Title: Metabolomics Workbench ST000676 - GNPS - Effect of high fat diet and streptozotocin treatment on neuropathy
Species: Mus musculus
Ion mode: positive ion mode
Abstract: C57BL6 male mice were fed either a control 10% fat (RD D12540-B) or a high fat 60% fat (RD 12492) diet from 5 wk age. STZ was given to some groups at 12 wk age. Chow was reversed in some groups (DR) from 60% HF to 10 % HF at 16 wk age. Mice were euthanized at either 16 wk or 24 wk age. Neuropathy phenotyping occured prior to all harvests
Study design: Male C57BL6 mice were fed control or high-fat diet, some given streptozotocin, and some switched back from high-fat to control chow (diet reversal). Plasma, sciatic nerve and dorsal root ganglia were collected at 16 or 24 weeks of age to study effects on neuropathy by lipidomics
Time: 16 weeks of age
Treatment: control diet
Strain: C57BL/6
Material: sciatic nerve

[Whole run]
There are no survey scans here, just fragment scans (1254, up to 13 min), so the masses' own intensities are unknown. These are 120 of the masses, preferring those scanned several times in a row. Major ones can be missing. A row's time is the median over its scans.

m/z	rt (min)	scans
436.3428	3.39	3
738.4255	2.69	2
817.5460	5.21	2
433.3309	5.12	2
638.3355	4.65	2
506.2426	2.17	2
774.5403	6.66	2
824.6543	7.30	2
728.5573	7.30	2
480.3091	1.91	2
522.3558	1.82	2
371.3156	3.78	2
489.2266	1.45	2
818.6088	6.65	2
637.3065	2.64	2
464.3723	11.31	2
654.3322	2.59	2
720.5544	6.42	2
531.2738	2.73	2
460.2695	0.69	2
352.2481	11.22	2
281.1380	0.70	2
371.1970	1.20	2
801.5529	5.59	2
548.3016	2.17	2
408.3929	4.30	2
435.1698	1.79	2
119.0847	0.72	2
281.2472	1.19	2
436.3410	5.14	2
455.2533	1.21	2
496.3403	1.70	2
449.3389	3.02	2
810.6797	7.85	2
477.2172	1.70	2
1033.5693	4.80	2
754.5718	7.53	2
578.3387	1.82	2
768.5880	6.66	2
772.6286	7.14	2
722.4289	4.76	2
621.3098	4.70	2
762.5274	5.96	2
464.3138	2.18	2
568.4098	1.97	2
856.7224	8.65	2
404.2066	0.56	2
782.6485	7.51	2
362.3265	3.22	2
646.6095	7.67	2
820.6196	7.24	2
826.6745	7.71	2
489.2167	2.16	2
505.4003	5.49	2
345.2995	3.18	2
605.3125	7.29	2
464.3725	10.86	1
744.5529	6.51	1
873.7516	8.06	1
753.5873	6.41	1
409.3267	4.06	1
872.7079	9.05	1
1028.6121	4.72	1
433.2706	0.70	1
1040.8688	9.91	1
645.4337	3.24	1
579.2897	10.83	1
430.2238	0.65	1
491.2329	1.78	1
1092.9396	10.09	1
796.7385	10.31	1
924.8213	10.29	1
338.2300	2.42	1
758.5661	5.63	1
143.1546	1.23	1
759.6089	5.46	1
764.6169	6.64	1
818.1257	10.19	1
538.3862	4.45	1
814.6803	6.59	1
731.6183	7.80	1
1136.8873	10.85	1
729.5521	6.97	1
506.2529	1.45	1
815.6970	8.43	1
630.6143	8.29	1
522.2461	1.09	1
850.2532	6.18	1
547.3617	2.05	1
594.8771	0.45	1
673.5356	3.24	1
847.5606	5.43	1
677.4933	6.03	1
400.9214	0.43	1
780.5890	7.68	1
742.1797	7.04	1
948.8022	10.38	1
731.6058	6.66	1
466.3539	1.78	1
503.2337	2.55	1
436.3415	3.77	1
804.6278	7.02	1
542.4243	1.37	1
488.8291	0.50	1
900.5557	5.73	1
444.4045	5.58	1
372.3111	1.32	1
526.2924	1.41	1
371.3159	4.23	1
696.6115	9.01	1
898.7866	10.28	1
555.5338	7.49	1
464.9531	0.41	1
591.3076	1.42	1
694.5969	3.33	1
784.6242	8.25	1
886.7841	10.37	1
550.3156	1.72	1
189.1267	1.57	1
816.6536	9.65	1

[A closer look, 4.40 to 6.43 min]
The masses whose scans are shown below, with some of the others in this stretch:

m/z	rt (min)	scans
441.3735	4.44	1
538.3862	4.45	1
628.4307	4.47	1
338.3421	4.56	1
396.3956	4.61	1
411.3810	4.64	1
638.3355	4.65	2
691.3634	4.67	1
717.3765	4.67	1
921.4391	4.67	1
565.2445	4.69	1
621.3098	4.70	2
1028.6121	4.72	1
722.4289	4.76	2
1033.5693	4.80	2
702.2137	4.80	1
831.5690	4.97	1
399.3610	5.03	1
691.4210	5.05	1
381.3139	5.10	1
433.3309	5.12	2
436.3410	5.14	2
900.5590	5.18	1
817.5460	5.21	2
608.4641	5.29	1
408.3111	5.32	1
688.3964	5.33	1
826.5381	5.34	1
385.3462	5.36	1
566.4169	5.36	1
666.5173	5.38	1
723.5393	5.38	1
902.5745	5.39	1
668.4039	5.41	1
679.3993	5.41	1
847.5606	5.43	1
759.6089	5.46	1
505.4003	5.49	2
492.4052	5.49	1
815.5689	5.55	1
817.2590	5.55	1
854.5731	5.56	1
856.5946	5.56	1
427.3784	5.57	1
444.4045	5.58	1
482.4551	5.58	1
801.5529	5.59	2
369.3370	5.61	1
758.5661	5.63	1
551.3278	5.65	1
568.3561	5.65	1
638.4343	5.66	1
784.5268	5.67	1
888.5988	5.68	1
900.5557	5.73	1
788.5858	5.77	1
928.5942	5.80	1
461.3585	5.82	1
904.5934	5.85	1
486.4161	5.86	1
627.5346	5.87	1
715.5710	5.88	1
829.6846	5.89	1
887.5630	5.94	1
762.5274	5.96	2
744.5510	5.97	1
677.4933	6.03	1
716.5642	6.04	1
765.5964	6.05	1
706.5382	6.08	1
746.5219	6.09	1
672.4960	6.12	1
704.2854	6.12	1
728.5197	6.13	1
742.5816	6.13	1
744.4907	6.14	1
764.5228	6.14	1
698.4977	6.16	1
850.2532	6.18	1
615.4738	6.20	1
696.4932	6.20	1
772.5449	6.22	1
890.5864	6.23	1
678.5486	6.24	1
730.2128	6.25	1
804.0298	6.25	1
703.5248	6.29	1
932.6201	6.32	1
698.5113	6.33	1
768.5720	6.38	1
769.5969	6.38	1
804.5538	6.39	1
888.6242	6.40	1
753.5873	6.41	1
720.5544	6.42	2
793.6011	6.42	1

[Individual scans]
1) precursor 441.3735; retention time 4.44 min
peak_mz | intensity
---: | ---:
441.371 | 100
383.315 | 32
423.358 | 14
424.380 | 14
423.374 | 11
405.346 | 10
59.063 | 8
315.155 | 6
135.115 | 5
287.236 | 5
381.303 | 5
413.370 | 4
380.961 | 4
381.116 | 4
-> Assigned product ions: 423.358 C30H47O+, 287.236 C20H31O+, 135.115 C10H15+. Tentative composition C30H49O2+.

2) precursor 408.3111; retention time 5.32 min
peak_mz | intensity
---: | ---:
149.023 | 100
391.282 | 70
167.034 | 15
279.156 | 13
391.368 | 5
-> Fragment formulas: 391.282 C24H39O4+, 167.034 C8H7O4+, 149.023 C8H5O3+. C24H42NO4+; most likely C24H38O4 as [M+NH4]+. No structure assigned. Class: Benzene and substituted derivatives.

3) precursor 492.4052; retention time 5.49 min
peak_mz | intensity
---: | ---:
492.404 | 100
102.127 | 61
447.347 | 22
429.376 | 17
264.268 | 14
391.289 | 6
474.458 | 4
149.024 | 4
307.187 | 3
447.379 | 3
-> Losses from the precursor: C2H7N to 447.347. Tentative composition C30H54NO4+. This scan alone may not settle the call.

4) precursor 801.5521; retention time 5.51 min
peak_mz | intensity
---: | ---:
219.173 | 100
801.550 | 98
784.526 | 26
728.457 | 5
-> Losses from the precursor: NH3 to 784.526. Fragment formulas: 784.526 C48H70N3O6+, 728.457 C44H62N3O6+, 219.173 C15H23O+. Tentatively Irganox 3114, CC(C)(C)c1cc(Cn2c(=O)n(Cc3cc(C(C)(C)C)c(O)c(C(C)(C)C)c3)c(=O)n(Cc3cc(C(C)(C)C)c(O)c(C(C)(C)C)c3)c2=O)cc(C(C)(C)C)c1O (C48H69N3O6, [M+NH4]+). Class: Benzene and substituted derivatives.
Ranked candidates for C48H69N3O6 [M+NH4]+:
0.66 Irganox 3114, CC(C)(C)c1cc(Cn2c(=O)n(Cc3cc(C(C)(C)C)c(O)c(C(C)(C)C)c3)c(=O)n(Cc3cc(C(C)(C)C)c(O)c(C(C)(C)C)c3)c2=O)cc(C(C)(C)C)c1O
0.34 none of these

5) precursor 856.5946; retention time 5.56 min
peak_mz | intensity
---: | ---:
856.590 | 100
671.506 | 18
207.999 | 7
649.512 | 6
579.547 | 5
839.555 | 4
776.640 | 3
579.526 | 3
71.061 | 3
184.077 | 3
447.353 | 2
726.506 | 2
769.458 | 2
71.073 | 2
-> Losses from the precursor: SO3 to 776.640. Small ions: 71.061 C3H7N2+.

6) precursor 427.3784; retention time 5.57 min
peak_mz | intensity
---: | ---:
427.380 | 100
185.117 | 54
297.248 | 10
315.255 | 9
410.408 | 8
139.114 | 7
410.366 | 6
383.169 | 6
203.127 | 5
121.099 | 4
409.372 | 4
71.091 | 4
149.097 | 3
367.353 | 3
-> Assigned ions: 203.127 C10H19O4+, 185.117 C10H17O3+. C26H51O4+; most likely C26H50O4 as [M+H]+. No structure assigned. Class: Fatty Acyls.
Ranked candidates for C26H50O4 [M+H]+:
0.08 Dioctyl sebacate, CCCCCCCCOC(=O)CCCCCCCCC(=O)OCCCCCCCC
0.07 bis (2ethylhexyl) sebacate, CCCCC(CC)COC(=O)CCCCCCCCC(=O)OCC(CC)CCCC
0.85 none of these

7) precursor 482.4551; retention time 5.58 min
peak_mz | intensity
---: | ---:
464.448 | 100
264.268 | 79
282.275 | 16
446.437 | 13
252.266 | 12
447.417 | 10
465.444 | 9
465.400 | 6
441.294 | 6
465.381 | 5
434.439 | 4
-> Losses from the precursor: H2O + NH3 to 447.417. Fragment formulas: 464.448 C30H58NO2+, 264.268 C18H34N+. Tentatively the lipid Cer 30:1;O2 (C30H59NO3, [M+H]+).

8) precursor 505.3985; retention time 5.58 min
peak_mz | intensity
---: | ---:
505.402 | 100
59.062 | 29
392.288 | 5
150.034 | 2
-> Tentative composition C30H53N2O4+. Another ion of the same compound would help confirm this.

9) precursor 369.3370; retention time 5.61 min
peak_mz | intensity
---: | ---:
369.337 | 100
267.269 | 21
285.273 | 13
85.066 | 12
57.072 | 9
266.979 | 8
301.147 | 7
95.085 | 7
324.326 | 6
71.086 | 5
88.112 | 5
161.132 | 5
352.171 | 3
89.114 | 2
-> Tentative composition C23H45O3+. This scan alone may not settle the call.

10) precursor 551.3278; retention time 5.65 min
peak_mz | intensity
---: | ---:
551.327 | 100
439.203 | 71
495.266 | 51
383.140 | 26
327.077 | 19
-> Losses from the precursor: C4H8 to 495.266. Fragment formulas: 495.266 C30H40O4P+, 439.203 C26H32O4P+. Tentatively bis(2,4-ditert-butylphenyl) phenyl phosphate, CC(C)(C)c1ccc(OP(=O)(Oc2ccccc2)Oc2ccc(C(C)(C)C)cc2C(C)(C)C)c(C(C)(C)C)c1 (C34H47O4P, [M+H]+). Class: Organic phosphoric acids and derivatives.
Ranked candidates for C34H47O4P [M+H]+:
0.55 bis(2,4-ditert-butylphenyl) phenyl phosphate, CC(C)(C)c1ccc(OP(=O)(Oc2ccccc2)Oc2ccc(C(C)(C)C)cc2C(C)(C)C)c(C(C)(C)C)c1
0.45 none of these

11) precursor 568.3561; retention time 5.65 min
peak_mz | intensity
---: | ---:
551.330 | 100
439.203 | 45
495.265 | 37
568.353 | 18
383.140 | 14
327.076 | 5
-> Comes out with scan 10, and the two masses fit one molecule, C34H47O4P, as [M+H]+ there and [M+NH4]+ here. So this ion is probably C34H51NO4P+.
Ranked candidates for C34H47O4P [M+NH4]+:
0.22 bis(2,4-ditert-butylphenyl) phenyl phosphate, CC(C)(C)c1ccc(OP(=O)(Oc2ccccc2)Oc2ccc(C(C)(C)C)cc2C(C)(C)C)c(C(C)(C)C)c1
0.12 CC(C)(C)c1ccc(OP(=O)(Oc2ccc(C(C)(C)C)cc2)Oc2ccc(C(C)(C)C)cc2C(C)(C)C)cc1 (in silico)
0.66 none of these

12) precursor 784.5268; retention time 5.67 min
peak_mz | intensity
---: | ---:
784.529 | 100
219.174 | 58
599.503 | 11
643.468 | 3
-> Appears at about the same time as scan 4, and the two masses fit one molecule, C48H69N3O6, as [M+NH4]+ there and [M+H]+ here. So this ion is probably C48H70N3O6+.

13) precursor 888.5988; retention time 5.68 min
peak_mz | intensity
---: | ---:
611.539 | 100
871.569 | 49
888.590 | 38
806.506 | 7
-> Losses from the precursor: NH3 to 871.569. Fragments: 871.569 C47H84O12P+, 611.539 C41H71O3+. C47H87NO12P+; most likely C47H83O12P as [M+NH4]+. No structure assigned. Class: Glycerophospholipids.

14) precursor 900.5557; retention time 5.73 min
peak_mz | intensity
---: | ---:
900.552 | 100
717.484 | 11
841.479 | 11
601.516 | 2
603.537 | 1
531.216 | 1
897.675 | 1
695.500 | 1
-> Losses from the precursor: C3H9N to 841.479. Tentative composition C45H84NNaO13P+. Another ion of the same compound would help confirm this.

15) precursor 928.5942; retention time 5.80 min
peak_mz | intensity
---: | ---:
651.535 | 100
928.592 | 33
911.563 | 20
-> Losses from the precursor: NH3 to 911.563. Tentatively the lipid PI 40:6 (C49H83O13P, [M+NH4]+).

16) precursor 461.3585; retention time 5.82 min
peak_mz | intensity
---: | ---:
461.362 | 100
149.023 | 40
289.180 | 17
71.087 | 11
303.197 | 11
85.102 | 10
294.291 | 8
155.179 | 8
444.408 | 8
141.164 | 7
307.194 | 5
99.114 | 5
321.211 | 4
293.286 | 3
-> Tentative composition C29H49O4+. This scan alone may not settle the call.
Ranked candidates for C29H48O4 [M+H]+:
0.08 1-O-decyl 2-O-undecyl benzene-1,2-dicarboxylate, CCCCCCCCCCCOC(=O)c1ccccc1C(=O)OCCCCCCCCCC
0.05 CC(C)CCCCCCCCOC(=O)c1ccccc1C(=O)OCCCCCCCC(C)C
0.04 2-O-(8-methylnonyl) 1-O-undecyl benzene-1,2-dicarboxylate, CCCCCCCCCCCOC(=O)c1ccccc1C(=O)OCCCCCCCC(C)C
0.03 2-(19-methylicosoxycarbonyl)benzoic acid, CC(C)CCCCCCCCCCCCCCCCCCOC(=O)c1ccccc1C(=O)O
0.80 none of these

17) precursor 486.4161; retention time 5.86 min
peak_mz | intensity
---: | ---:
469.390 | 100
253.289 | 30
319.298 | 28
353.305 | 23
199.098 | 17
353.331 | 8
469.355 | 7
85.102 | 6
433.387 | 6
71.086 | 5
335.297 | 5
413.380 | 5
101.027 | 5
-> Losses from the precursor: NH3 to 469.390. Ranked ion formulas (unconfirmed): C28H56NO5+ 0.81. If right, neutral C28H52O5, [M+NH4]+. If C28H56NO5+: peaks explained: 469.390 C28H53O5+, 353.305 C22H41O3+, 253.289 C18H37+.

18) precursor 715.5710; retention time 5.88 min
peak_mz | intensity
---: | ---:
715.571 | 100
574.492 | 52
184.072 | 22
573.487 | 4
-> Fragments: 574.492 C33H69NO4P+, 184.072 C5H15NO4P+. Tentatively the lipid SM 35:2;O2 (C40H79N2O6P, [M+H]+).

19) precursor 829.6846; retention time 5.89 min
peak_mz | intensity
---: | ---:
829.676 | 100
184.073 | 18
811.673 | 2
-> Losses from the precursor: H2O to 811.673. Tentative composition C47H94N2O7P+. This scan alone may not settle the call.

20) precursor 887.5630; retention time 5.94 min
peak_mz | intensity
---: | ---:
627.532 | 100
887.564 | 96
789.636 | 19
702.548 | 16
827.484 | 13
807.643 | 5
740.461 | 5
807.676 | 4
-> C47H84O13P+; most likely C47H83O13P as [M+H]+. No structure assigned. Class: Glycerophospholipids.

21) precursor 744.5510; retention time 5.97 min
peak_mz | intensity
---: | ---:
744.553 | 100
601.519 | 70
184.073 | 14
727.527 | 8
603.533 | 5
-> Losses from the precursor: NH3 to 727.527. Fragments: 727.527 C41H76O8P+, 603.533 C39H71O4+, 601.519 C39H69O4+, 184.073 C5H15NO4P+. Tentative composition C41H79NO8P+. Class: Glycerophospholipids.

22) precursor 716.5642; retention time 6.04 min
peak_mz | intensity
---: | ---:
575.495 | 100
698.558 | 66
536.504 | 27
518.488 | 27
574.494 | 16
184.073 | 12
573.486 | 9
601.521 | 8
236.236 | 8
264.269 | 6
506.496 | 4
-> Losses from the precursor: C6H12O6 to 536.504. Fragment formulas: 698.558 C40H76NO8+, 573.486 C37H65O4+, 536.504 C34H66NO3+, 518.488 C34H64NO2+. Ion formula C40H78NO9+; adduct and structure open. Class: Sphingolipids.

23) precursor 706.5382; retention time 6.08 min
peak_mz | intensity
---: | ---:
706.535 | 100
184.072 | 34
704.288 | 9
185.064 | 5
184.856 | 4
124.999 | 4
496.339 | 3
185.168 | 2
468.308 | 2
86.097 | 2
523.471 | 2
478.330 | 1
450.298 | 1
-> Peaks explained: 184.072 C5H15NO4P+, 124.999 C2H6O4P+. Level 3: PC 30:0 | C38H76NO8P | [M+H]+.

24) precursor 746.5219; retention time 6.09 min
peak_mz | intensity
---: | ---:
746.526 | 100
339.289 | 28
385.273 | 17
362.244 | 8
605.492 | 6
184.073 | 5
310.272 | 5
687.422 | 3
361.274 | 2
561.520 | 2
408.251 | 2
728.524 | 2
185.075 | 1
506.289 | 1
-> Ranked ion formulas (unconfirmed): C43H72NO9+ 0.29.

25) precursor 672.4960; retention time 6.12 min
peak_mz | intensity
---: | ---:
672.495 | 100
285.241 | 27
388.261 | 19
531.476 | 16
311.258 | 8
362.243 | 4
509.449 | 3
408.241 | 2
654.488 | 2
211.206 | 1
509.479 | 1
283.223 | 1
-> Losses from the precursor: C2H8NO4P to 531.476. Fragments: 531.476 C35H63O3+, 388.261 C20H39NO4P+, 285.241 C17H33O3+. Tentatively the lipid PE O-32:3 (C37H70NO7P, [M+H]+).

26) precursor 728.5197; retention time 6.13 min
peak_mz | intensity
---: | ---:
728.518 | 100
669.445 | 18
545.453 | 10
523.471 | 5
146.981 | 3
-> Appears at about the same time as scan 23, and the two masses fit one molecule, C38H76NO8P, as [M+H]+ there and [M+Na]+ here. That would make the ion C38H76NNaO8P+.

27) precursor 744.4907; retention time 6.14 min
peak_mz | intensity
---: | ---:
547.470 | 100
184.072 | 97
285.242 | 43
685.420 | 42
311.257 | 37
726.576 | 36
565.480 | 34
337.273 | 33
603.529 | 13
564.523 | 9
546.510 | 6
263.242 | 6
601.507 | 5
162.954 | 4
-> Comes out with scan 23, and together they fit one molecule, C38H76NO8P, as [M+H]+ there and [M+K]+ here. Without that clue: Losses from the precursor: C3H9N to 685.420. Ranked ion formulas (unconfirmed): C41H72NNaO7P+ 0.28.

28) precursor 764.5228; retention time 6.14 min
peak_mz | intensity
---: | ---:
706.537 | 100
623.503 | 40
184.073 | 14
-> Losses from the precursor: C2H8NO4P to 623.503. Tentative composition C43H75NO8P+.

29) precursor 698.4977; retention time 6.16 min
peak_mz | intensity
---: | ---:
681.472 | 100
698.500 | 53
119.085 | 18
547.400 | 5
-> Losses from the precursor: NH3 to 681.472. Fragments: 681.472 C42H65O7+, 547.400 C33H55O6+, 119.085 C9H11+. Tentative composition C42H68NO7+.
Ranked candidates for C42H64O7 [M+NH4]+:
0.14 CCCCCCCCCCCCCCCCCC(=O)OCC(O)C1OC(c2ccc(C)c(C)c2)OC2COC(c3ccc(C)c(C)c3)OC21
0.86 none of these

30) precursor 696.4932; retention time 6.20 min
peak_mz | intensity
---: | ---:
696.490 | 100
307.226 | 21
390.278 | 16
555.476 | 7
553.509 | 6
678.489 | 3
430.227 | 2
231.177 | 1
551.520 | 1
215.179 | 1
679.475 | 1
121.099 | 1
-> Losses from the precursor: C2H8NO4P to 555.476. Fragments: 555.476 C37H63O3+, 390.278 C20H41NO4P+, 307.226 C19H31O3+, 215.179 C16H23+. Tentatively the lipid PE O-34:5 (C39H70NO7P, [M+H]+).

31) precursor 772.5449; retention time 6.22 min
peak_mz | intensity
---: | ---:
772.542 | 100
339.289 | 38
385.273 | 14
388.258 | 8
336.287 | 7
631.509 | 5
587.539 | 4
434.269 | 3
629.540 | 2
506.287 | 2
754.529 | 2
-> Peaks explained: 587.539 C39H71O3+, 506.287 C24H45NO8P+, 434.269 C21H41NO6P+, 388.258 C20H39NO4P+, 339.289 C21H39O3+, 336.287 C21H38NO2+. Tentatively the lipid PS O-36:3 (C42H78NO9P, [M+H]+).

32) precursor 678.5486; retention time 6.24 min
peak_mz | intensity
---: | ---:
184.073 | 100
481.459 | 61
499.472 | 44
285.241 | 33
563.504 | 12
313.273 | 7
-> Ranked ion formulas (unconfirmed): C37H76NO9+ 0.44.

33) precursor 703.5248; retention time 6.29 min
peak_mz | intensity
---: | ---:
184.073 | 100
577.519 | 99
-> Ranked ion formulas (unconfirmed): C39H76O8P+ 0.49.

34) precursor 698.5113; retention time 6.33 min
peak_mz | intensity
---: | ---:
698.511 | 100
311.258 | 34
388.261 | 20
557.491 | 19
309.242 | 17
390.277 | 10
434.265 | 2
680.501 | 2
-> Losses from the precursor: C2H8NO4P to 557.491. Peaks explained: 557.491 C37H65O3+, 388.261 C20H39NO4P+, 311.258 C19H35O3+. Tentatively the lipid PE O-34:4 (C39H72NO7P, [M+H]+).

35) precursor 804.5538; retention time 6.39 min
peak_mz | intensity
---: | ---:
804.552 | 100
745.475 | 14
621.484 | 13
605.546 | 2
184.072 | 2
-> C44H80NNaO8P+; most likely C44H80NO8P as [M+Na]+. No structure assigned. Class: Glycerophospholipids.

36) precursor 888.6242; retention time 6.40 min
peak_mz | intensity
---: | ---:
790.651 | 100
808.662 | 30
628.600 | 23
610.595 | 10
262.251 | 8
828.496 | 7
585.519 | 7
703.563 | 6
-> Assigned ions: 808.662 C48H90NO8+, 790.651 C48H88NO7+. Tentatively the lipid SHexCer 42:3;O2 (C48H89NO11S, [M+H]+).

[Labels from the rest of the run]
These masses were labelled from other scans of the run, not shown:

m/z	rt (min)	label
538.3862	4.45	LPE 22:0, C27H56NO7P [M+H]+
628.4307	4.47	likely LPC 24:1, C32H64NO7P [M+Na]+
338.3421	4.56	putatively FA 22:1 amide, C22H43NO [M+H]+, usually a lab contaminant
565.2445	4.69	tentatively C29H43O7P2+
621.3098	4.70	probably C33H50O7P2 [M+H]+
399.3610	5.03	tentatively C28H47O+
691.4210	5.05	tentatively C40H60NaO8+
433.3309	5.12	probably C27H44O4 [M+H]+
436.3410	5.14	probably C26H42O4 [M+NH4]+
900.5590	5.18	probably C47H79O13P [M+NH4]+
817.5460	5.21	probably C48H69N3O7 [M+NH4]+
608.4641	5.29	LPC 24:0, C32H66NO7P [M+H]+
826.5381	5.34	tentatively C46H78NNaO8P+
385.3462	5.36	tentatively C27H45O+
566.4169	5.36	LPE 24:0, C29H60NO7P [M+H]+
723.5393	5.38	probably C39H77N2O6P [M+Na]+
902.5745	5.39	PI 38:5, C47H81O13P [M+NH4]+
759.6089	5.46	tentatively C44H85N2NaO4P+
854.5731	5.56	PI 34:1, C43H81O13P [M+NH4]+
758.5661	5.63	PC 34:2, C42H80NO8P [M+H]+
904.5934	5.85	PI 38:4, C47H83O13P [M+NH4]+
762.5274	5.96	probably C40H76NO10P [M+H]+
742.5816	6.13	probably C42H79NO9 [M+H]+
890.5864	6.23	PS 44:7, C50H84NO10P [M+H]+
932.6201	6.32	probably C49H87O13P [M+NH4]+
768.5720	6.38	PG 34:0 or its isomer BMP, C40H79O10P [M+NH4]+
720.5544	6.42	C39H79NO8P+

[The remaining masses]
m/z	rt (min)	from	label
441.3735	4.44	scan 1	tentatively C30H49O2+
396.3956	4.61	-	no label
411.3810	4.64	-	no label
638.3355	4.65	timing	probably [M+NH4]+ of the molecule that gives 621.3098 (C33H50O7P2)
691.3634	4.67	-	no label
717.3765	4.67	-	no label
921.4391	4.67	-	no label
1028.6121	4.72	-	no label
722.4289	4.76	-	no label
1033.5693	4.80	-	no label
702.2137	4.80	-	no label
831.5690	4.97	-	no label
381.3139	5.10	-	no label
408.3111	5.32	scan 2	probably C24H38O4 [M+NH4]+
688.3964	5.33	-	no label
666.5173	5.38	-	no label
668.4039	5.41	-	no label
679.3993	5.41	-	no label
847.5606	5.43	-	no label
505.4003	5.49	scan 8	tentatively C30H53N2O4+
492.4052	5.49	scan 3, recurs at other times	tentatively C30H54NO4+ (perhaps background, or a peak's tail)
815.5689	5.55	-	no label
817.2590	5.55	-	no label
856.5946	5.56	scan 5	no label
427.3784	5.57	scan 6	probably C26H50O4 [M+H]+
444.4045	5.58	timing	probably [M+NH4]+ of the molecule that gives 427.3784 (C26H50O4)
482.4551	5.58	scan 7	tentatively Cer 30:1;O2, C30H59NO3 [M+H]+
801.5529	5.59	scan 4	tentatively Irganox 3114, C48H69N3O6 [M+NH4]+, usually a lab contaminant
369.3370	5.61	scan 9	tentatively C23H45O3+
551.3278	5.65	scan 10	tentatively bis(2,4-ditert-butylphenyl) phenyl phosphate, C34H47O4P [M+H]+, usually a lab contaminant
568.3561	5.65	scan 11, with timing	probably [M+NH4]+ of the molecule that gives 551.3278 (tentatively bis(2,4-ditert-butylphenyl) phenyl phosphate), usually a lab contaminant
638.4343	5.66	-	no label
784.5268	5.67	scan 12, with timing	probably [M+H]+ of the molecule that gives 801.5529 (tentatively Irganox 3114), usually a lab contaminant
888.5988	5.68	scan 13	probably C47H83O12P [M+NH4]+
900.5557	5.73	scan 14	tentatively C45H84NNaO13P+
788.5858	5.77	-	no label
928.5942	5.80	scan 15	tentatively PI 40:6, C49H83O13P [M+NH4]+
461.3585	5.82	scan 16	tentatively C29H49O4+
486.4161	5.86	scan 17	no label
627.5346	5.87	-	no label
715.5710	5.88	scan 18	tentatively SM 35:2;O2, C40H79N2O6P [M+H]+
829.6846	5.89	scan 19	tentatively C47H94N2O7P+
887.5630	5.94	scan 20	probably C47H83O13P [M+H]+
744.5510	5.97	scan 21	tentatively C41H79NO8P+
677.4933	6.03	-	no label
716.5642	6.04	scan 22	C40H78NO9+
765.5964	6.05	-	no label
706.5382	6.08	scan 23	PC 30:0, C38H76NO8P [M+H]+
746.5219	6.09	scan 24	no label
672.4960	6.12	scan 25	tentatively PE O-32:3, C37H70NO7P [M+H]+
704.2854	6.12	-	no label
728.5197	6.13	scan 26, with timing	probably [M+Na]+ of the molecule that gives 706.5382 (PC 30:0)
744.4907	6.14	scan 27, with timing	probably [M+K]+ of the molecule that gives 706.5382 (PC 30:0)
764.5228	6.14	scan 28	tentatively C43H75NO8P+
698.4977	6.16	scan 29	tentatively C42H68NO7+
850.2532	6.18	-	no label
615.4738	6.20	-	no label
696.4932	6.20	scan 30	tentatively PE O-34:5, C39H70NO7P [M+H]+
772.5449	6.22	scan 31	tentatively PS O-36:3, C42H78NO9P [M+H]+
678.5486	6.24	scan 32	no label
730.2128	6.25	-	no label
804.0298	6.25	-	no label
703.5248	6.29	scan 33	no label
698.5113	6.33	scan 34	tentatively PE O-34:4, C39H72NO7P [M+H]+
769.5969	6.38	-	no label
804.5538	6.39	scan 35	probably C44H80NO8P [M+Na]+
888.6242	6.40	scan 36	tentatively SHexCer 42:3;O2, C48H89NO11S [M+H]+
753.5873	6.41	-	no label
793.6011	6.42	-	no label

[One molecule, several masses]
- At 4.70 min, 2 masses probably come from one molecule, C33H50O7P2: 621.3098 [M+H]+ and 638.3355 [M+NH4]+.
- At 5.57 min, 2 masses probably come from one molecule, C26H50O4: 427.3784 [M+H]+ and 444.4045 [M+NH4]+.
- At 5.59 min, 2 masses probably come from one molecule, tentatively Irganox 3114 (C48H69N3O6), usually a lab contaminant: 801.5529 [M+NH4]+ and 784.5268 [M+H]+.
- At 5.65 min, 2 masses probably come from one molecule, tentatively bis(2,4-ditert-butylphenyl) phenyl phosphate (C34H47O4P), usually a lab contaminant: 551.3278 [M+H]+ and 568.3561 [M+NH4]+.
- At 6.08 min, 3 masses probably come from one molecule, PC 30:0 (C38H76NO8P): 706.5382 [M+H]+, 728.5197 [M+Na]+ and 744.4907 [M+K]+.